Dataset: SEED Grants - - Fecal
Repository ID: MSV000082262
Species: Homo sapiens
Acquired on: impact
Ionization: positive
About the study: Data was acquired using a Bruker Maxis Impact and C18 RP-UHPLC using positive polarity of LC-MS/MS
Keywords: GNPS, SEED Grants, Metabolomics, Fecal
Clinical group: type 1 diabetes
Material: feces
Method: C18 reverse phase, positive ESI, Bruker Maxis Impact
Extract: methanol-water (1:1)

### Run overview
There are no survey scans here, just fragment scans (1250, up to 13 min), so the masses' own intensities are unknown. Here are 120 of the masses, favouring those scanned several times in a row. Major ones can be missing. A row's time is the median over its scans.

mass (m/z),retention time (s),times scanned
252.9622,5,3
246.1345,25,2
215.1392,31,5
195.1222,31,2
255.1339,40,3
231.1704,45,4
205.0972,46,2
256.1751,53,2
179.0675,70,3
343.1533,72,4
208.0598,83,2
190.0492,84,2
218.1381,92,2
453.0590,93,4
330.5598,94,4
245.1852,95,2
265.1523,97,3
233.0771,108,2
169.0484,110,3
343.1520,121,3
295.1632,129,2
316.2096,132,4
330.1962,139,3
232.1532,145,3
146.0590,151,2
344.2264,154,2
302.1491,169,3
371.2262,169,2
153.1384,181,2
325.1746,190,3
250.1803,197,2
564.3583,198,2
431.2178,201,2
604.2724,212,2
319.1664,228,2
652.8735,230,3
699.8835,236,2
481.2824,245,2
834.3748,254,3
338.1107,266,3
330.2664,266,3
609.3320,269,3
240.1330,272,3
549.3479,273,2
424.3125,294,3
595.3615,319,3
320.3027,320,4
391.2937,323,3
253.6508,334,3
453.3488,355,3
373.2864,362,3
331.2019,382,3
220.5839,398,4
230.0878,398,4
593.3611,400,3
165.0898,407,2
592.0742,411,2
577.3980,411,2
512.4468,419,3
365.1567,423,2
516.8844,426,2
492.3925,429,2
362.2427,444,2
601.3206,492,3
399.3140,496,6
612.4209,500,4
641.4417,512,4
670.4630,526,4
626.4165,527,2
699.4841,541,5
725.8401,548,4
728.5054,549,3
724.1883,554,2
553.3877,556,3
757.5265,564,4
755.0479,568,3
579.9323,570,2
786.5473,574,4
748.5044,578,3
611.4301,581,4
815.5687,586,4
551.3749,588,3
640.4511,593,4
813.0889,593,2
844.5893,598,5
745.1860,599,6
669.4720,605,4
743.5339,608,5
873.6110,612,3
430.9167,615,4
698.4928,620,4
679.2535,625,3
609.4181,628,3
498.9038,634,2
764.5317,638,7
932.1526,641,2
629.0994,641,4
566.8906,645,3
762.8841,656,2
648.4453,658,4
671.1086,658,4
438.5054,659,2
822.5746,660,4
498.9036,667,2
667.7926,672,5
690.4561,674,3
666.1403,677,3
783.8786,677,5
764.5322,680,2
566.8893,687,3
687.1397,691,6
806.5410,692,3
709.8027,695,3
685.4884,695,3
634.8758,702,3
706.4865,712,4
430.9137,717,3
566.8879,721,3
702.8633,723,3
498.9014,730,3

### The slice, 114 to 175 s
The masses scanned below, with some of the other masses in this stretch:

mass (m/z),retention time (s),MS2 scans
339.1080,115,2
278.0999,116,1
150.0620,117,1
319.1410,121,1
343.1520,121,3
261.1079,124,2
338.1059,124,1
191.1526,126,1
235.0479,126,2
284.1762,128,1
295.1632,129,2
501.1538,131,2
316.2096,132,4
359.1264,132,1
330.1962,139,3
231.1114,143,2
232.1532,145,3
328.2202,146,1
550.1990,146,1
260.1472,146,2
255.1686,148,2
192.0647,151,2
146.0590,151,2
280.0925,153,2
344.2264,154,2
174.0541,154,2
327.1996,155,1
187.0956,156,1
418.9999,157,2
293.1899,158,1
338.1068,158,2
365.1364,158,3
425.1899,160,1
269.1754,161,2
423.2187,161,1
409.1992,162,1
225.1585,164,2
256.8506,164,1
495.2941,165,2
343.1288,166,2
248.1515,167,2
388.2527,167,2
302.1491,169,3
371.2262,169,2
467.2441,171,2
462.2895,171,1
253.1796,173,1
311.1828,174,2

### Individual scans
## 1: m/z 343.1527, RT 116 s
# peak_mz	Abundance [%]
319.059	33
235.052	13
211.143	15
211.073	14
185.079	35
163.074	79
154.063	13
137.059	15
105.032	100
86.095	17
Fragments with one fitting formula: 86.095 C5H12N+. Often a marker: 86.095 (leucine or isoleucine immonium); isomers are possible.

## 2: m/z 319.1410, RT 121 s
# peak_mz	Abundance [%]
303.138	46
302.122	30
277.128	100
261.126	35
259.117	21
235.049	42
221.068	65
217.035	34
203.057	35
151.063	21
Neutral losses: C2H2O to 277.128, C2H4O2 to 259.117.

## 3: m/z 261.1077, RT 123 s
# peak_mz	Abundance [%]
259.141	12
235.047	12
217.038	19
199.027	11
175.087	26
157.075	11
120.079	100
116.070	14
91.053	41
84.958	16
Fragments with one fitting formula: 116.070 C5H10NO2+. Tentative formulas, best first: C10H17N2O6+, score 0.14.

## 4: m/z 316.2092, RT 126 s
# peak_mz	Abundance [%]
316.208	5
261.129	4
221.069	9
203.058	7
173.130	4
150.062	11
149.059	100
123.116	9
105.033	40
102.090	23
Ion formula probably C16H30NO5+.
Peak formulas, by exact mass:
m/z 316.208 C16H30NO5+ precursor
m/z 149.059 C9H9O2+
m/z 123.116 C9H15+
m/z 105.033 C7H5O+

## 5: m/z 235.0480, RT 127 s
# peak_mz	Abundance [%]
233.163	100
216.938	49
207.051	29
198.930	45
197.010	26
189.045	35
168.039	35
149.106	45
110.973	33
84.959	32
Neutral losses: CO to 207.051.

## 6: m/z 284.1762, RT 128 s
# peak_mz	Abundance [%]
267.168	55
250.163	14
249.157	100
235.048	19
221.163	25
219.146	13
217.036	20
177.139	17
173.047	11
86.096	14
Fragments with one fitting formula: 86.096 C5H12N+.

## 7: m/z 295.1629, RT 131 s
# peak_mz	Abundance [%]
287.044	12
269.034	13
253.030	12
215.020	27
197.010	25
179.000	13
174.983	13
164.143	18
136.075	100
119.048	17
Likely H-Tyr-Leu-OH, CC(C)CC(NC(=O)C(N)Cc1ccc(O)cc1)C(=O)O or a close isomer (C15H22N2O4, [M+H]+). This scan alone may not settle the call.
Peak formulas, by exact mass:
m/z 164.143 C11H18N+
m/z 136.075 C8H10NO+
m/z 119.048 C8H7O+
Possible structures for C15H22N2O4 [M+H]+ (probability):
H-Tyr-Leu-OH, CC(C)CC(NC(=O)C(N)Cc1ccc(O)cc1)C(=O)O: 0.33
H-Tyr-Ile-OH, CCC(C)C(NC(=O)C(N)Cc1ccc(O)cc1)C(=O)O: 0.08
none of these: 0.59

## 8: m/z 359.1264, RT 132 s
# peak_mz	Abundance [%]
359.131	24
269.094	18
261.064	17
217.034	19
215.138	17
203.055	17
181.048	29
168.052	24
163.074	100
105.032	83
No confident match or formula.

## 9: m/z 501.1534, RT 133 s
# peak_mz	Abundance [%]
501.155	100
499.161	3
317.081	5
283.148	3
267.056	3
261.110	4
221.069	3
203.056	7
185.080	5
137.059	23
Ion formula probably C20H30NaO13+. This scan alone may not settle the call.
Peak formulas, by exact mass:
m/z 501.155 C20H30NaO13+ precursor
m/z 317.081 C11H18NaO9+
m/z 283.148 C13H24NaO5+
m/z 203.056 C8H11O6+

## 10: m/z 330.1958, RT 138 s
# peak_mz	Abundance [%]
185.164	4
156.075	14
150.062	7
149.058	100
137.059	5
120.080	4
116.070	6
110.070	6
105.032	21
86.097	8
Ion formula probably C16H28NO6+. This spectrum alone may not be enough to confirm it.
Peak formulas, by exact mass:
m/z 149.058 C9H9O2+
m/z 137.059 C8H9O2+
m/z 120.080 C8H10N+
m/z 116.070 C5H10NO2+
m/z 105.032 C7H5O+
m/z 86.097 C5H12N+

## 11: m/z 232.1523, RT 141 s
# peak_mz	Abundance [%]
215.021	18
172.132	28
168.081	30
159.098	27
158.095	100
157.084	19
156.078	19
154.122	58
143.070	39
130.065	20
Tentative formulas, best first: C11H22NO4+, score 0.15.

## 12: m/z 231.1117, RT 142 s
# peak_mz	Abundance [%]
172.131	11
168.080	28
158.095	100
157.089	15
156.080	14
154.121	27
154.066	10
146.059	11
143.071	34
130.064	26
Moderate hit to Tetrahydroharman-3-carboxylic acid, CC1NC(C(=O)O)Cc2c1[nH]c1ccccc21; C13H14N2O2 as [M+H]+. The formula is firmer than the structure.
Peak formulas, by exact mass:
m/z 168.080 C12H10N+
m/z 158.095 C11H12N+
m/z 156.080 C11H10N+
m/z 154.066 C11H8N+
m/z 146.059 C9H8NO+
m/z 130.064 C9H8N+

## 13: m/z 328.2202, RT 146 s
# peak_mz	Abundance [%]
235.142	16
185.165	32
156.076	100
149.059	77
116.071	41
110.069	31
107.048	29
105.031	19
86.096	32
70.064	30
Fragments with one fitting formula: 116.071 C5H10NO2+, 86.096 C5H12N+, 70.064 C4H8N+. Often a marker: 86.096 (leucine or isoleucine immonium), 70.064 (proline immonium); isomers are possible.

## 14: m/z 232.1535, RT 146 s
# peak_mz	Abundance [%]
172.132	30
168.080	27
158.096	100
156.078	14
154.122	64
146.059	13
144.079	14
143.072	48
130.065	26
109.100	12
Neutral losses: C2H4O2 to 172.132. Tentative formulas, best first: C11H22NO4+, score 0.52. Under C11H22NO4+: peaks explained: 172.132 C9H18NO2+, 154.122 C9H16NO+, 144.079 C10H10N+, 130.065 C9H8N+, 109.100 C8H13+.

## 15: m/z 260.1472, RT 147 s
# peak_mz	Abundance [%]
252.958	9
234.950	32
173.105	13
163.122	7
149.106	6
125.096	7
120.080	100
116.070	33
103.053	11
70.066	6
Fragments with one fitting formula: 116.070 C5H10NO2+, 70.066 C4H8N+.

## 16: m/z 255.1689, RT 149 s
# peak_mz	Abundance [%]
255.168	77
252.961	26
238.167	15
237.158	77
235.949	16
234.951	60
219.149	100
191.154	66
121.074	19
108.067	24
Likely formula C13H22N2O3 ([M+H]+, ion C13H23N2O3+). Class: Hydroxy acids and derivatives.
Peak formulas, by exact mass:
m/z 255.168 C13H23N2O3+ precursor
m/z 237.158 C13H21N2O2+
m/z 219.149 C13H19N2O+
m/z 191.154 C12H19N2+
m/z 108.067 C3H10NO3+

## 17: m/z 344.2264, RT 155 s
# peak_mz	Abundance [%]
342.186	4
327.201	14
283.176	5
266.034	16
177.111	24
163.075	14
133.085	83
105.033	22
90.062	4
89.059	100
C14H30O8, seen as [M+NH4]+; assigned to heptaethylene glycol, OCCOCCOCCOCCOCCOCCOCCO.
Peak formulas, by exact mass:
m/z 327.201 C14H31O8+
m/z 283.176 C12H27O7+ (*OCCOCCOCCOCCOCCOCCO)
m/z 177.111 C8H17O4+ (*CCOCCOCCOCCO)
m/z 163.075 C10H11O2+
m/z 133.085 C6H13O3+ (*CCOCCOCCO)
m/z 105.033 C7H5O+
m/z 89.059 C4H9O2+ (*CCOCCO)
Possible structures for C14H30O8 [M+NH4]+ (probability):
heptaethylene glycol, OCCOCCOCCOCCOCCOCCOCCO: 0.92
none of these: 0.08

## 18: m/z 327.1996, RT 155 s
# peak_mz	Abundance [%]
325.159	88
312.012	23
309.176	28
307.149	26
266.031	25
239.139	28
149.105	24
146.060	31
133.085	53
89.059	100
Elutes with scan 17, and together they fit one molecule, C14H30O8, as [M+NH4]+ there and [M+H]+ here. The ion is then C14H31O8+.

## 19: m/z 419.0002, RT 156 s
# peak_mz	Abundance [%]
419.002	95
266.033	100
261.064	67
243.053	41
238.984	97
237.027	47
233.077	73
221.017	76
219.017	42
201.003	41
Not annotated.

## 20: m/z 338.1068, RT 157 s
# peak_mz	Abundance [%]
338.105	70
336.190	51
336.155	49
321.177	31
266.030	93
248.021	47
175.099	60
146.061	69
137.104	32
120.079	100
No annotation.

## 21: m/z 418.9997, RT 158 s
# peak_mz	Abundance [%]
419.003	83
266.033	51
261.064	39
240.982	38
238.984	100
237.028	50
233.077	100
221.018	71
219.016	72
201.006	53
Ion formula probably C12H19Cl3NaO8+. This scan alone may not settle the call.
Peak formulas, by exact mass:
m/z 419.003 C12H19Cl3NaO8+ precursor
m/z 261.064 C9H19Cl2O4+

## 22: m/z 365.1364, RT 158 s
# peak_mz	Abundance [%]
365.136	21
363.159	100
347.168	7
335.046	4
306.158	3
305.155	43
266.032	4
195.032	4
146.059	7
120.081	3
Ion formula probably C20H22NaO5+. Another ion of the same compound would help confirm this. Some main peaks are unassigned, so the spectrum may be mixed.

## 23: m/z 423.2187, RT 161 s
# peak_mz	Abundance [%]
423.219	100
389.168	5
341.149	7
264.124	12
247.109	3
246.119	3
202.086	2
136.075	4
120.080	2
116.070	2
Fragments with one fitting formula: 116.070 C5H10NO2+.

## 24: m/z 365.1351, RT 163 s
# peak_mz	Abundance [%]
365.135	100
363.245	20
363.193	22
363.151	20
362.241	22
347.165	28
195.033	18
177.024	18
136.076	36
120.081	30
Not annotated.

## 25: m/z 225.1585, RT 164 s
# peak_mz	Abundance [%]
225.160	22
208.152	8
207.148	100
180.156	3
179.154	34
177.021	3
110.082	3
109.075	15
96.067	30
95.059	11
[M+H]+ of C12H20N2O2; best candidate, uncertain: 8-(1-methylimidazol-2-yl)octanoic acid, Cn1ccnc1CCCCCCCC(=O)O. Class: Fatty Acyls.
Peak formulas, by exact mass:
m/z 225.160 C12H21N2O2+ precursor
m/z 207.148 C12H19N2O+
m/z 179.154 C11H19N2+
m/z 109.075 C6H9N2+
m/z 95.059 C5H7N2+
Possible structures for C12H20N2O2 [M+H]+ (probability):
8-(1-methylimidazol-2-yl)octanoic acid, Cn1ccnc1CCCCCCCC(=O)O: 0.50
none of these: 0.50

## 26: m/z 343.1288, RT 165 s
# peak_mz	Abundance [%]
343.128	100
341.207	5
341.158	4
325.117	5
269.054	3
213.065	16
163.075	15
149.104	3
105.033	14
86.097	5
Ion formula probably C13H24N2NaO5S+. This spectrum alone may not be enough to confirm it.
Peak formulas, by exact mass:
m/z 343.128 C13H24N2NaO5S+ precursor
m/z 325.117 C13H22N2NaO4S+
m/z 269.054 C9H14N2NaO4S+
m/z 163.075 C10H11O2+
m/z 149.104 C7H14N2Na+
m/z 86.097 C5H12N+

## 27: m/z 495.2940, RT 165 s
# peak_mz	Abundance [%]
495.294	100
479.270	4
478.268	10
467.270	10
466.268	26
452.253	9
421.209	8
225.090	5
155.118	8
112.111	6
Likely formula C28H38N4O4 ([M+H]+, ion C28H39N4O4+).
Peak formulas, by exact mass:
m/z 495.294 C28H39N4O4+ precursor
m/z 478.268 C28H36N3O4+
m/z 466.268 C27H36N3O4+
m/z 452.253 C26H34N3O4+
m/z 421.209 C25H29N2O4+
m/z 225.090 C15H13O2+
m/z 155.118 C8H15N2O+
m/z 112.111 C7H14N+
Possible structures for C28H38N4O4 [M+H]+ (probability):
O=C1CC2NCCCNCCCCN(CCCN1)C(=O)CCc1ccc(O)c(c1)Oc1ccc2cc1 (in silico): 0.17
none of these: 0.83

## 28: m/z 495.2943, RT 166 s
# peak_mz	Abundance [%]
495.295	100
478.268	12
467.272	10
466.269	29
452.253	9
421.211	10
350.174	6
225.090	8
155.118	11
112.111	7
Likely formula C28H38N4O4 ([M+H]+, ion C28H39N4O4+).
Peak formulas, by exact mass:
m/z 495.295 C28H39N4O4+ precursor
m/z 478.268 C28H36N3O4+
m/z 466.269 C27H36N3O4+
m/z 452.253 C26H34N3O4+
m/z 421.211 C25H29N2O4+
m/z 350.174 C22H24NO3+
m/z 225.090 C15H13O2+
m/z 155.118 C8H15N2O+
m/z 112.111 C7H14N+
Possible structures for C28H38N4O4 [M+H]+ (probability):
O=C1CC2NCCCNCCCCN(CCCN1)C(=O)CCc1ccc(O)c(c1)Oc1ccc2cc1 (in silico): 0.17
none of these: 0.83

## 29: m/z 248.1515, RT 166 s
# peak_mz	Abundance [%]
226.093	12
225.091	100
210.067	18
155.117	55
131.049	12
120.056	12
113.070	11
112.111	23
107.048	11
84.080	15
Fragments with one fitting formula: 112.111 C7H14N+, 84.080 C5H10N+.

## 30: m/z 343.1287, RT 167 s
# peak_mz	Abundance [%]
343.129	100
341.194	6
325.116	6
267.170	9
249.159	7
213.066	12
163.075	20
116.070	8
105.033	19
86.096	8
Neutral losses: H2O to 325.116. Fragments with one fitting formula: 116.070 C5H10NO2+, 86.096 C5H12N+. Often a marker: 86.096 (leucine or isoleucine immonium); isomers are possible.

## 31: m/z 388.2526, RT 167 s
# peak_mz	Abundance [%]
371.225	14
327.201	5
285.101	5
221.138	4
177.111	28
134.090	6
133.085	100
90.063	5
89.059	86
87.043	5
[M+NH4]+ of C16H34O9, probably Octaethylene glycol, OCCOCCOCCOCCOCCOCCOCCOCCO. Class: Organooxygen compounds.
Peak formulas, by exact mass:
m/z 371.225 C16H35O9+
m/z 327.201 C14H31O8+ (*OCCOCCOCCOCCOCCOCCOCCO)
m/z 177.111 C8H17O4+ (*CCOCCOCCOCCO)
m/z 133.085 C6H13O3+ (*CCOCCOCCO)
m/z 89.059 C4H9O2+ (*CCOCCO)
m/z 87.043 C4H7O2+
Possible structures for C16H34O9 [M+NH4]+ (probability):
Octaethylene glycol, OCCOCCOCCOCCOCCOCCOCCOCCO: 0.88
none of these: 0.12

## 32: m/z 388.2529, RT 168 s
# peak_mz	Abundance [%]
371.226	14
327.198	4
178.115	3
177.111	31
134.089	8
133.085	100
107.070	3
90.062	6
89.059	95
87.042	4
[M+NH4]+ of C16H34O9, probably Octaethylene glycol, OCCOCCOCCOCCOCCOCCOCCOCCO. Class: Organooxygen compounds.
Peak formulas, by exact mass:
m/z 371.226 C16H35O9+
m/z 177.111 C8H17O4+ (*CCOCCOCCOCCO)
m/z 133.085 C6H13O3+ (*CCOCCOCCO)
m/z 89.059 C4H9O2+ (*CCOCCO)
m/z 87.042 C4H7O2+
Possible structures for C16H34O9 [M+NH4]+ (probability):
Octaethylene glycol, OCCOCCOCCOCCOCCOCCOCCOCCO: 0.88
none of these: 0.12

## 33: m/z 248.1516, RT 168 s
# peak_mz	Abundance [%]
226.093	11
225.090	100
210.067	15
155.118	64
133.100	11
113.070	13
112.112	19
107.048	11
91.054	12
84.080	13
Fragments with one fitting formula: 112.112 C7H14N+, 84.080 C5H10N+.

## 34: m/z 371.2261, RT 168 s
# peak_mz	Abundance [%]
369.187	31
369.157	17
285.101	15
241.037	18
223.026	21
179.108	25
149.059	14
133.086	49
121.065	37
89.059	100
Elutes with scan 31, and the two masses fit one molecule, C16H34O9, as [M+NH4]+ there and [M+H]+ here. [M+H]+ of C16H34O9; best candidate, uncertain: Octaethylene glycol, OCCOCCOCCOCCOCCOCCOCCOCCO. This scan alone may not settle the call.
Peak formulas, by exact mass:
m/z 179.108 C11H15O2+
m/z 149.059 C9H9O2+
m/z 133.086 C6H13O3+
m/z 121.065 C8H9O+
m/z 89.059 C4H9O2+
Possible structures for C16H34O9 [M+H]+ (probability):
Octaethylene glycol, OCCOCCOCCOCCOCCOCCOCCOCCO: 0.64
none of these: 0.36

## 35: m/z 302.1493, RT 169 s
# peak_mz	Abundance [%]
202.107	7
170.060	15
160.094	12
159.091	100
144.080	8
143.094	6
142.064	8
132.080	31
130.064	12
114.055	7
Likely trp-pro, NC(Cc1c[nH]c2ccccc12)C(=O)N1CCCC1C(=O)O or a close isomer (C16H19N3O3, [M+H]+).
Peak formulas, by exact mass:
m/z 170.060 C11H8NO+
m/z 159.091 C10H11N2+
m/z 144.080 C10H10N+
m/z 142.064 C10H8N+
m/z 132.080 C9H10N+
m/z 130.064 C9H8N+
m/z 114.055 C5H8NO2+

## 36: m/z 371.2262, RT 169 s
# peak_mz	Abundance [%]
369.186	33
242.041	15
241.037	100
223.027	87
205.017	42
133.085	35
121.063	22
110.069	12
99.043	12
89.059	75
Comes out with scan 31, and together they fit one molecule, C16H34O9, as [M+NH4]+ there and [M+H]+ here. So this ion is probably C16H35O9+.

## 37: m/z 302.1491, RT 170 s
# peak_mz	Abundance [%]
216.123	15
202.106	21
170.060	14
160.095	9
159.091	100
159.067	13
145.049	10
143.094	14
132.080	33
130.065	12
Likely trp-pro, NC(Cc1c[nH]c2ccccc12)C(=O)N1CCCC1C(=O)O or a close isomer (C16H19N3O3, [M+H]+).
Peak formulas, by exact mass:
m/z 170.060 C11H8NO+
m/z 159.091 C10H11N2+
m/z 132.080 C9H10N+
m/z 130.065 C9H8N+

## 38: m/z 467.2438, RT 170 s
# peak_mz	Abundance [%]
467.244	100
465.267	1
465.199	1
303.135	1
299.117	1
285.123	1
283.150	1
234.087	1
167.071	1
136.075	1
The ion is C19H40NaO11+. Another ion of the same compound would help confirm this.

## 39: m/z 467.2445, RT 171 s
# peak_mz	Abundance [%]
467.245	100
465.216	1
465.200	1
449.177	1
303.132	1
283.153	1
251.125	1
The ion is C19H40NaO11+. Another ion of the same compound would help confirm this.

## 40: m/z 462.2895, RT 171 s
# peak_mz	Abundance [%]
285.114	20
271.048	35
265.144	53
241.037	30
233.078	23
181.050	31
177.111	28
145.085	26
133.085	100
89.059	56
Likely formula C19H40O11 ([M+NH4]+, ion C19H44NO11+). This scan alone may not settle the call.
Peak formulas, by exact mass:
m/z 233.078 C13H13O4+
m/z 181.050 C9H9O4+
m/z 177.111 C8H17O4+
m/z 145.085 C7H13O3+
m/z 133.085 C6H13O3+
m/z 89.059 C4H9O2+

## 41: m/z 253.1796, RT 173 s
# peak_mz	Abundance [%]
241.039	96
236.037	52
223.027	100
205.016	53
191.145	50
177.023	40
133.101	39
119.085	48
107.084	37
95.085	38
Not annotated.

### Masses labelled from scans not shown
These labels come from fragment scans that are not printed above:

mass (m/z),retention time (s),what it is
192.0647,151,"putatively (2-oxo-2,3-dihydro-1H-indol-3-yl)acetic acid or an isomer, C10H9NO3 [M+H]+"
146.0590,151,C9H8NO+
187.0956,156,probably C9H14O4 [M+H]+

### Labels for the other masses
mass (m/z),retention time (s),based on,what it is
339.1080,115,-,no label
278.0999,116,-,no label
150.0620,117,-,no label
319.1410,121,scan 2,no label
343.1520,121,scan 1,no label
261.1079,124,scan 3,no label
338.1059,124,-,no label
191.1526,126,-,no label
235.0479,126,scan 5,no label
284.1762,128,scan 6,no label
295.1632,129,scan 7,"likely H-Tyr-Leu-OH or an isomer, C15H22N2O4 [M+H]+"
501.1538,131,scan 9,tentatively C20H30NaO13+
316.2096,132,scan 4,tentatively C16H30NO5+
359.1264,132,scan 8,no label
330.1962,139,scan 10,tentatively C16H28NO6+
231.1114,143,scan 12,"tentatively Tetrahydroharman-3-carboxylic acid or an isomer, C13H14N2O2 [M+H]+"
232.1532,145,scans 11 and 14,no label
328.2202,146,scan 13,no label
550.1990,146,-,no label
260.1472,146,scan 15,no label
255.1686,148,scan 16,probably C13H22N2O3 [M+H]+
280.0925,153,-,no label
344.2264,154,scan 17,"heptaethylene glycol, C14H30O8 [M+NH4]+, usually a lab contaminant"
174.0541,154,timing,"probably [M+H-H2O]+ of the molecule that gives 192.0647 (putatively (2-oxo-2,3-dihydro-1H-indol-3-yl)acetic acid or an isomer)"
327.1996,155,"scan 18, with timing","probably [M+H]+ of the molecule that gives 344.2264 (heptaethylene glycol), usually a lab contaminant"
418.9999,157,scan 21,tentatively C12H19Cl3NaO8+
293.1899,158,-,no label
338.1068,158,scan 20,no label
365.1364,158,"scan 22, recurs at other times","tentatively C20H22NaO5+ (the spectrum may be mixed) (perhaps background, or a peak's tail)"
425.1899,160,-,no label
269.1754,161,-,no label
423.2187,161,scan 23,no label
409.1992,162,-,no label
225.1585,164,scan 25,"tentatively 8-(1-methylimidazol-2-yl)octanoic acid, C12H20N2O2 [M+H]+"
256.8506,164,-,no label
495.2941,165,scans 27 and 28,probably C28H38N4O4 [M+H]+
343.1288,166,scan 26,tentatively C13H24N2NaO5S+
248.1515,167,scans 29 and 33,no label
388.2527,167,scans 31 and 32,"likely Octaethylene glycol, C16H34O9 [M+NH4]+, usually a lab contaminant"
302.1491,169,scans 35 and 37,"likely trp-pro or an isomer, C16H19N3O3 [M+H]+"
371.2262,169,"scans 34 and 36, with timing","probably [M+H]+ of the molecule that gives 388.2527 (likely Octaethylene glycol), usually a lab contaminant"
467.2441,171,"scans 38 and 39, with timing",probably [M+Na]+ of the molecule that gives 462.2895 (C19H40O11)
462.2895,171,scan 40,probably C19H40O11 [M+NH4]+
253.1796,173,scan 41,no label
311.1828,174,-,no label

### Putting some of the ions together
- At 151 s, 2 masses probably come from one molecule, putatively (2-oxo-2,3-dihydro-1H-indol-3-yl)acetic acid or an isomer (C10H9NO3): 192.0647 [M+H]+ and 174.0541 [M+H-H2O]+.
- At 154 s, 2 masses probably come from one molecule, heptaethylene glycol (C14H30O8), usually a lab contaminant: 344.2264 [M+NH4]+ and 327.1996 [M+H]+.
- At 167 s, 2 masses probably come from one molecule, likely Octaethylene glycol (C16H34O9), usually a lab contaminant: 388.2527 [M+NH4]+ and 371.2262 [M+H]+.
- At 171 s, 2 masses probably come from one molecule, C19H40O11: 462.2895 [M+NH4]+ and 467.2441 [M+Na]+.